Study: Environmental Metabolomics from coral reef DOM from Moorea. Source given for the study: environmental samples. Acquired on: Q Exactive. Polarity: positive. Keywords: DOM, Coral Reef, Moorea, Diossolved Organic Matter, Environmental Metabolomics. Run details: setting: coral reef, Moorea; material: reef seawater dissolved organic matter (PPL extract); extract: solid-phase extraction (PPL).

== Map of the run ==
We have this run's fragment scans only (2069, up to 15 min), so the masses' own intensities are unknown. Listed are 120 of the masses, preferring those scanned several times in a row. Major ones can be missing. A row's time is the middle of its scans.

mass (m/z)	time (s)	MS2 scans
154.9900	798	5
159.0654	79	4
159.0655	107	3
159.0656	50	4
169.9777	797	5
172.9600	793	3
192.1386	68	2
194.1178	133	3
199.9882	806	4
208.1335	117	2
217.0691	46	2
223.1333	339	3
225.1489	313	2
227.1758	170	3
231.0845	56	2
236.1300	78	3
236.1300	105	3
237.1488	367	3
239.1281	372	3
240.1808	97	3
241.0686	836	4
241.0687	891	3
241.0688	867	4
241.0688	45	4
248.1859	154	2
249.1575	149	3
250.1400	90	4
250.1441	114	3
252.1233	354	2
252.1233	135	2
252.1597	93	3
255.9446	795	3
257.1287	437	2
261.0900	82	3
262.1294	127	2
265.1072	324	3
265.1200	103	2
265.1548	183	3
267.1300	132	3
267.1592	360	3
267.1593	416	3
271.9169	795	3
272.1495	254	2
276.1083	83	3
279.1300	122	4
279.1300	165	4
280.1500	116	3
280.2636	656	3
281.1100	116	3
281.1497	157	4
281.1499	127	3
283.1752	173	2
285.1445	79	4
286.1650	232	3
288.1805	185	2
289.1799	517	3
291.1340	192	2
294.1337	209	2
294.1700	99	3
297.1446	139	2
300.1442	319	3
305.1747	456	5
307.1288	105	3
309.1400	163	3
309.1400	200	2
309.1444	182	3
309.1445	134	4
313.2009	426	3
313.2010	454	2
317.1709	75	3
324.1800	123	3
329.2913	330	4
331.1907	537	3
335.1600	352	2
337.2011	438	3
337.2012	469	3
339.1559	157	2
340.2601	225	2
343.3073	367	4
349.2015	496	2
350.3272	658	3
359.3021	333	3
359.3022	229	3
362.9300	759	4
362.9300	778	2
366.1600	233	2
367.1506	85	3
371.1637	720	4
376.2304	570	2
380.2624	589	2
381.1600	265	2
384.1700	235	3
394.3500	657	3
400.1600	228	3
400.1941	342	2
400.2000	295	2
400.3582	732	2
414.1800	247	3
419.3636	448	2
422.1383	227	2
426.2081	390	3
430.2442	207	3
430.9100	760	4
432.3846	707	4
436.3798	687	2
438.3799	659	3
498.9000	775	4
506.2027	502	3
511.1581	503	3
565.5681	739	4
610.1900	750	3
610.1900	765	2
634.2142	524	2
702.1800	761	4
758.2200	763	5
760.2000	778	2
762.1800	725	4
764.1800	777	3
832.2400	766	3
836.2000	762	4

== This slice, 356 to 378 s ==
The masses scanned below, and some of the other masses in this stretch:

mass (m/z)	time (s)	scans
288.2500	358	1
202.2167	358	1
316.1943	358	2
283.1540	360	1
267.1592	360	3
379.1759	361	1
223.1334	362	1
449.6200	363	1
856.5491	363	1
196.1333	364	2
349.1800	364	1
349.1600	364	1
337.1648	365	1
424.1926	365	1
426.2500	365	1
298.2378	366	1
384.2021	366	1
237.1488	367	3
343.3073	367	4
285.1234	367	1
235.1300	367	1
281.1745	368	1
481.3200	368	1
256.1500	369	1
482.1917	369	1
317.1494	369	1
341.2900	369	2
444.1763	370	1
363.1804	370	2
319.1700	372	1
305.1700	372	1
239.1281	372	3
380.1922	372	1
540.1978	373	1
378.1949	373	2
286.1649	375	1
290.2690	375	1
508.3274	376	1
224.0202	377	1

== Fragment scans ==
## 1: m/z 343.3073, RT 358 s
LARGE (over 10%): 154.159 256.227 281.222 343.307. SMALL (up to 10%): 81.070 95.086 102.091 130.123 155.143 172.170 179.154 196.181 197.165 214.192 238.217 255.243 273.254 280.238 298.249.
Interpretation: Tentative composition C18H39N4O2+. This ion alone may not settle the call.
Annotated peaks: 81.070 C6H9+ | 95.086 C7H11+ | 102.091 C5H12NO+ | 130.123 C7H16NO+ | 154.159 C10H20N+ (loss of C8H19N3O2) | 155.143 C10H19O+ (loss of C8H20N4O) | 172.170 C10H22NO+ (loss of C8H17N3O) | 179.154 C11H19N2+ | 196.181 C11H22N3+ (loss of C7H17NO2) | 197.165 C11H21N2O+ (loss of C7H18N2O) | 214.192 C11H24N3O+ (loss of C7H15NO) | 238.217 C15H28NO+ (loss of C3H11N3O) | 255.243 C15H31N2O+ (loss of C3H8N2O) | 256.227 C15H30NO2+ (loss of C3H9N3) | 273.254 C15H33N2O2+ (loss of C3H6N2) | 280.238 C16H30N3O+ | 298.249 C16H32N3O2+ (loss of C2H7N) | 343.307 C18H39N4O2+ (precursor)

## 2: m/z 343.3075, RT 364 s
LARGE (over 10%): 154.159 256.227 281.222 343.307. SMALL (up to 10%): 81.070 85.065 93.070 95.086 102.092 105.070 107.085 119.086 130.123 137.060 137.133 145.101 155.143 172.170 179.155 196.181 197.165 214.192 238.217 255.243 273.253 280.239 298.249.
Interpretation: Fragments with one fitting formula: 172.170 C10H22NO+, 154.159 C10H20N+, 137.060 C8H9O2+, 130.123 C7H16NO+, 107.085 C8H11+, 105.070 C8H9+, 102.092 C5H12NO+, 95.086 C7H11+, 93.070 C7H9+, 81.070 C6H9+. Formula candidates: C18H39N4O2+ 0.19.

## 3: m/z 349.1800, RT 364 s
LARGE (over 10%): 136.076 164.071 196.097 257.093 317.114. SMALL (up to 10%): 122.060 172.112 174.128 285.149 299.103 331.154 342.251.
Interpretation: Fragments with one fitting formula: 174.128 C12H16N+, 172.112 C12H14N+, 136.076 C8H10NO+, 122.060 C7H8NO+.

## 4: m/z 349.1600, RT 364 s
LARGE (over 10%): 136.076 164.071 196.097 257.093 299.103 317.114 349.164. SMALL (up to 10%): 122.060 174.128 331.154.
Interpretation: Probably not a sample metabolite as such: calcium adduct ion, CaC14H31NO4S+.

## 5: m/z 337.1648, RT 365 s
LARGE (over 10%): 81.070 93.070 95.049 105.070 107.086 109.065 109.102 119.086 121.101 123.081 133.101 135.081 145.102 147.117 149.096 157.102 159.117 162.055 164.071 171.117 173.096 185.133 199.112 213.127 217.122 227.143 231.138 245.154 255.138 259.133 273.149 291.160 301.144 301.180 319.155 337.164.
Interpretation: Likely formula C18H24O6 ([M+H]+, ion C18H25O6+).
Annotated peaks: 81.070 C6H9+ | 93.070 C7H9+ | 95.049 C6H7O+ | 105.070 C8H9+ | 107.086 C8H11+ | 109.065 C7H9O+ | 109.102 C8H13+ | 119.086 C9H11+ | 121.101 C9H13+ | 123.081 C8H11O+ | 133.101 C10H13+ | 135.081 C9H11O+ | 145.102 C11H13+ (loss of C7H12O6) | 147.117 C11H15+ (loss of C7H10O6) | 149.096 C10H13O+ (loss of C8H12O5) | 157.102 C12H13+ (loss of C6H12O6) | 159.117 C12H15+ (loss of C6H10O6) | 171.117 C13H15+ (loss of C5H10O6) | 173.096 C12H13O+ (loss of C6H12O5) | 185.133 C14H17+ (loss of C4H8O6) | 199.112 C14H15O+ (loss of C4H10O5) | 217.122 C14H17O2+ (loss of C4H8O4) | 227.143 C16H19O+ (loss of C2H6O5) | 231.138 C15H19O2+ (loss of C3H6O4) | 245.154 C16H21O2+ (loss of C2H4O4) | 255.138 C17H19O2+ | 259.133 C16H19O3+ (loss of C2H6O3) | 273.149 C17H21O3+ (loss of CH2O2 + H2O) | 291.160 C17H23O4+ (loss of CH2O2) | 301.144 C18H21O4+ (loss of 2 H2O) | 319.155 C18H23O5+ (loss of H2O) | 337.164 C18H25O6+ (precursor)

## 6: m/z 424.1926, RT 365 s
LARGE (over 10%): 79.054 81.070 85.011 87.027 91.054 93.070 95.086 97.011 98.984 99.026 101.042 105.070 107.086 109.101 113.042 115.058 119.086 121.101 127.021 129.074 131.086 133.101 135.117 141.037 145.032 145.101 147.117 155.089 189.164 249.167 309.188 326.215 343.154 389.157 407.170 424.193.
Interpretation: Mass differences fit H3PO4 to 326.215. Fragments with one fitting formula: 147.117 C11H15+, 145.101 C11H13+, 135.117 C10H15+, 133.101 C10H13+, 131.086 C10H11+, 121.101 C9H13+, 119.086 C9H11+, 109.101 C8H13+, 107.086 C8H11+, 105.070 C8H9+, 95.086 C7H11+, 93.070 C7H9+, 91.054 C7H7+, 81.070 C6H9+, 79.054 C6H7+. Formula candidates: C19H35ClNO5S+ 0.08.

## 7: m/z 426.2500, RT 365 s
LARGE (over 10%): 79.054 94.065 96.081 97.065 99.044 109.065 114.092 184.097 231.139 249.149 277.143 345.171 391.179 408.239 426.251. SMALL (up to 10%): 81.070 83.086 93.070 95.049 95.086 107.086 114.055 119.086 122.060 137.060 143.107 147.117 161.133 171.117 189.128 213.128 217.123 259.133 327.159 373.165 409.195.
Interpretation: Likely formula C22H35NO7 ([M+H]+, ion C22H36NO7+).
Annotated peaks: 79.054 C6H7+ | 81.070 C6H9+ | 83.086 C6H11+ | 93.070 C7H9+ | 94.065 C6H8N+ | 95.049 C6H7O+ | 95.086 C7H11+ | 96.081 C6H10N+ | 97.065 C6H9O+ | 99.044 C5H7O2+ | 107.086 C8H11+ | 109.065 C7H9O+ | 114.055 C5H8NO2+ | 114.092 C6H12NO+ | 119.086 C9H11+ | 122.060 C7H8NO+ | 137.060 C8H9O2+ | 143.107 C8H15O2+ | 147.117 C11H15+ | 161.133 C12H17+ | 171.117 C13H15+ | 184.097 C9H14NO3+ | 189.128 C13H17O+ | 213.128 C15H17O+ | 217.123 C14H17O2+ | 231.139 C15H19O2+ (loss of C7H17NO5) | 249.149 C15H21O3+ (loss of C7H15NO4) | 277.143 C16H21O4+ (loss of C6H15NO3) | 327.159 C20H23O4+ | 345.171 C20H25O5+ | 408.239 C22H34NO6+ (loss of H2O) | 426.251 C22H36NO7+ (precursor)

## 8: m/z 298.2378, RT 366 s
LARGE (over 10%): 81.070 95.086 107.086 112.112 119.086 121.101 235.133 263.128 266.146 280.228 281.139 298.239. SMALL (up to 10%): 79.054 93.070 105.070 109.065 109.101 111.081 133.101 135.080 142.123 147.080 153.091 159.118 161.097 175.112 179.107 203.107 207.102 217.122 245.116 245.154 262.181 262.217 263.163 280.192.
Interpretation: Tentative composition C17H32NO3+.
Annotated peaks: 79.054 C6H7+ | 81.070 C6H9+ | 93.070 C7H9+ | 95.086 C7H11+ | 105.070 C8H9+ | 107.086 C8H11+ (loss of C9H21NO3) | 109.065 C7H9O+ (loss of C10H23NO2) | 109.101 C8H13+ (loss of C9H19NO3) | 111.081 C7H11O+ (loss of C10H21NO2) | 112.112 C7H14N+ (loss of C10H18O3) | 119.086 C9H11+ | 121.101 C9H13+ (loss of C8H19NO3) | 133.101 C10H13+ | 135.080 C9H11O+ | 142.123 C8H16NO+ (loss of C9H16O2) | 147.080 C10H11O+ | 153.091 C9H13O2+ (loss of C8H19NO) | 159.118 C12H15+ | 161.097 C11H13O+ | 262.217 C17H28NO+ (loss of 2 H2O) | 280.228 C17H30NO2+ (loss of H2O) | 298.239 C17H32NO3+ (precursor)

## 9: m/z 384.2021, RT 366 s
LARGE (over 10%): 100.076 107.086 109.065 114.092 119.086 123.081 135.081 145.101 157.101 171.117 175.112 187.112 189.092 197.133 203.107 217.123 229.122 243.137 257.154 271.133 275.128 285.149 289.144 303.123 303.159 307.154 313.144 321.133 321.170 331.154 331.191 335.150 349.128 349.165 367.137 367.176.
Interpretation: Ion formula C19H30NO7+; adduct and structure open.
Annotated peaks: 107.086 C8H11+ | 109.065 C7H9O+ | 119.086 C9H11+ | 123.081 C8H11O+ | 135.081 C9H11O+ | 145.101 C11H13+ | 157.101 C12H13+ | 171.117 C13H15+ | 175.112 C12H15O+ | 187.112 C13H15O+ (loss of C6H15NO6) | 189.092 C12H13O2+ (loss of C7H17NO5) | 197.133 C15H17+ | 203.107 C13H15O2+ (loss of C6H15NO5) | 217.123 C14H17O2+ (loss of C5H13NO5) | 257.154 C17H21O2+ | 271.133 C17H19O3+ | 275.128 C16H19O4+ | 285.149 C18H21O3+ | 289.144 C17H21O4+ | 303.123 C17H19O5+ | 303.159 C18H23O4+ | 307.154 C17H23O5+ (loss of C2H7NO2) | 313.144 C19H21O4+ | 321.133 C17H21O6+ | 321.170 C18H25O5+ (loss of CH5NO2) | 331.154 C19H23O5+ (loss of 2 H2O + NH3) | 335.150 C18H23O6+ | 349.165 C19H25O6+ (loss of H2O + NH3) | 367.176 C19H27O7+ (loss of NH3)

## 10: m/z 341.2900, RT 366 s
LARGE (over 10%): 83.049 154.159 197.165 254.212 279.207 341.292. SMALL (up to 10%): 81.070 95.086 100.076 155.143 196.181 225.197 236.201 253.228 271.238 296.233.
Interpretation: Likely formula C18H36N4O2 ([M+H]+, ion C18H37N4O2+).
Annotated peaks: 81.070 C6H9+ | 83.049 C5H7O+ | 95.086 C7H11+ | 100.076 C5H10NO+ | 154.159 C10H20N+ (loss of C8H17N3O2) | 155.143 C10H19O+ (loss of C8H18N4O) | 196.181 C11H22N3+ (loss of C7H15NO2) | 197.165 C11H21N2O+ (loss of C7H16N2O) | 225.197 C13H25N2O+ (loss of C5H12N2O) | 236.201 C15H26NO+ (loss of C3H11N3O) | 253.228 C15H29N2O+ (loss of C3H8N2O) | 254.212 C15H28NO2+ (loss of C3H9N3) | 271.238 C15H31N2O2+ (loss of C3H6N2) | 296.233 C16H30N3O2+ (loss of C2H7N) | 341.292 C18H37N4O2+ (precursor)

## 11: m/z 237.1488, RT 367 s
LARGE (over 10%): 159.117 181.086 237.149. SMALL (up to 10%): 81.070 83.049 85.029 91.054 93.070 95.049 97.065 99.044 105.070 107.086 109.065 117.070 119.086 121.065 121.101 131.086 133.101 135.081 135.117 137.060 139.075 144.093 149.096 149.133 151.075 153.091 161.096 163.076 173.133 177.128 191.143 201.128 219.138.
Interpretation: Likely formula C14H20O3 ([M+H]+, ion C14H21O3+).
Annotated peaks: 81.070 C6H9+ (loss of C8H12O3) | 83.049 C5H7O+ (loss of C9H14O2) | 85.029 C4H5O2+ (loss of C10H16O) | 91.054 C7H7+ (loss of C7H14O3) | 93.070 C7H9+ (loss of C7H12O3) | 95.049 C6H7O+ (loss of C8H14O2) | 97.065 C6H9O+ (loss of C8H12O2) | 99.044 C5H7O2+ (loss of C9H14O) | 105.070 C8H9+ (loss of C6H12O3) | 107.086 C8H11+ (loss of C6H10O3) | 109.065 C7H9O+ (loss of C7H12O2) | 117.070 C9H9+ (loss of C5H12O3) | 119.086 C9H11+ (loss of C5H10O3) | 121.065 C8H9O+ (loss of C6H12O2) | 121.101 C9H13+ (loss of C5H8O3) | 131.086 C10H11+ (loss of C4H10O3) | 133.101 C10H13+ (loss of C4H8O3) | 135.081 C9H11O+ (loss of C5H10O2) | 135.117 C10H15+ (loss of C4H6O3) | 137.060 C8H9O2+ (loss of C6H12O) | 139.075 C8H11O2+ (loss of C6H10O) | 149.096 C10H13O+ (loss of C4H8O2) | 149.133 C11H17+ (loss of C3H4O3) | 151.075 C9H11O2+ (loss of C5H10O) | 153.091 C9H13O2+ (loss of C5H8O) | 159.117 C12H15+ (loss of C2H6O3) | 161.096 C11H13O+ (loss of C3H8O2) | 163.076 C10H11O2+ (loss of C4H10O) | 173.133 C13H17+ (loss of CH2O2 + H2O) | 177.128 C12H17O+ (loss of C2H4O2) | 181.086 C10H13O3+ (loss of C4H8) | 191.143 C13H19O+ (loss of CH2O2) | 201.128 C14H17O+ (loss of 2 H2O) | 219.138 C14H19O2+ (loss of H2O) | 237.149 C14H21O3+ (precursor)

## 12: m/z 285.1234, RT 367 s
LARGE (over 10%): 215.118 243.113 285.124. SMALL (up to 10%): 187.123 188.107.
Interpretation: Ion formula C16H17N2O3+; adduct and structure open.
Annotated peaks: 187.123 C12H15N2+ (loss of C4H2O3) | 188.107 C12H14NO+ (loss of C4H3NO2) | 215.118 C13H15N2O+ (loss of C3H2O2) | 243.113 C14H15N2O2+ (loss of C2H2O) | 285.124 C16H17N2O3+ (precursor)

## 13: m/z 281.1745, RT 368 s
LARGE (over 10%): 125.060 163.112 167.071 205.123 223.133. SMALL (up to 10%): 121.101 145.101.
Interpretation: Likely formula C16H24O4 ([M+H]+, ion C16H25O4+).
Annotated peaks: 121.101 C9H13+ (loss of C7H12O4) | 125.060 C7H9O2+ (loss of C9H16O2) | 145.101 C11H13+ (loss of C5H12O4) | 163.112 C11H15O+ (loss of C5H10O3) | 167.071 C9H11O3+ (loss of C7H14O) | 205.123 C13H17O2+ (loss of C3H8O2) | 223.133 C13H19O3+ (loss of C3H6O)

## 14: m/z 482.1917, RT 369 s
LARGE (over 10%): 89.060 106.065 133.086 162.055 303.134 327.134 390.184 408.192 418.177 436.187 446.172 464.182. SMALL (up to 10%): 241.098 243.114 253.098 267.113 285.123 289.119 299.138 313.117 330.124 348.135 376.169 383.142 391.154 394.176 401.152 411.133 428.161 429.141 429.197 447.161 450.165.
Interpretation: Mass differences fit H2O to 464.182, CH2O2 to 436.187, C2H2O3 to 408.192. Fragments with one fitting formula: 133.086 C6H13O3+, 106.065 C7H8N+, 89.060 C4H9O2+. Commonly read as 89.060 (polyethylene glycol unit), though other structures fit. Formula candidates: C21H34NNaO8P+ 0.46; C22H34ClNNaO7+ 0.27; C25H28N3O7+ 0.25.

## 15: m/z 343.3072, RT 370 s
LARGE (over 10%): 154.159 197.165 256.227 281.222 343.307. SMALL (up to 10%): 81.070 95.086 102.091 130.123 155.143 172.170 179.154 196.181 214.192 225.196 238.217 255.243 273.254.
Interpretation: Fragments with one fitting formula: 172.170 C10H22NO+, 154.159 C10H20N+, 130.123 C7H16NO+, 102.091 C5H12NO+, 95.086 C7H11+, 81.070 C6H9+. Formula candidates: C18H39N4O2+ 0.36.

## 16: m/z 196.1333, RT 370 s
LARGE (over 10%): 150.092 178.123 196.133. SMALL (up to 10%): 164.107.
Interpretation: Ion formula C11H18NO2+; adduct and structure open.
Annotated peaks: 150.092 C9H12NO+ (loss of C2H6O) | 164.107 C10H14NO+ (loss of CH4O) | 178.123 C11H16NO+ (loss of H2O) | 196.133 C11H18NO2+ (precursor)

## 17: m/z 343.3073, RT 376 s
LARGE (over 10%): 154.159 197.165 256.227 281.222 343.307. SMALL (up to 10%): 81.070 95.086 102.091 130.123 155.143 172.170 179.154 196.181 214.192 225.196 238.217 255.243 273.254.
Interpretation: Fragments with one fitting formula: 172.170 C10H22NO+, 154.159 C10H20N+, 130.123 C7H16NO+, 102.091 C5H12NO+, 95.086 C7H11+, 81.070 C6H9+. Formula candidates: C18H39N4O2+ 0.39.

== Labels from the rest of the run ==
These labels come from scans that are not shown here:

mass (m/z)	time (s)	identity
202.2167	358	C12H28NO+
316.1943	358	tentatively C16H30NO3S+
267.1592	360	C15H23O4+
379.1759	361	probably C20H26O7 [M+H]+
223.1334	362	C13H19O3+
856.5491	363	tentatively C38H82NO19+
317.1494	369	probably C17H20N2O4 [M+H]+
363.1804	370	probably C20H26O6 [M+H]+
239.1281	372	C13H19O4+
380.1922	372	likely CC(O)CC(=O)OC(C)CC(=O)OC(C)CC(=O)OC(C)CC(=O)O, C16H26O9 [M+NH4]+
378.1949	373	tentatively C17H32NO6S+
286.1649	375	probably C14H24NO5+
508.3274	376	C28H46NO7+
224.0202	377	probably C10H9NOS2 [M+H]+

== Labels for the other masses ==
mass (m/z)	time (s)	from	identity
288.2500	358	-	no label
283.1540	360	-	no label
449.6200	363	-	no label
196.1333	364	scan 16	C11H18NO2+
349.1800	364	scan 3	no label
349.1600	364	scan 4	probably a calcium adduct ion
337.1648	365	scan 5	probably C18H24O6 [M+H]+
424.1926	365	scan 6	no label
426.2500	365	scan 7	probably C22H35NO7 [M+H]+
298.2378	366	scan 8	tentatively C17H32NO3+
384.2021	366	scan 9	C19H30NO7+
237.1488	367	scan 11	probably C14H20O3 [M+H]+
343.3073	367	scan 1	tentatively C18H39N4O2+
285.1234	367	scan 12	C16H17N2O3+
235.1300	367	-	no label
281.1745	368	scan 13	probably C16H24O4 [M+H]+
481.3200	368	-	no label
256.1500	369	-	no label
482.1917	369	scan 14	no label
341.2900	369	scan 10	probably C18H36N4O2 [M+H]+
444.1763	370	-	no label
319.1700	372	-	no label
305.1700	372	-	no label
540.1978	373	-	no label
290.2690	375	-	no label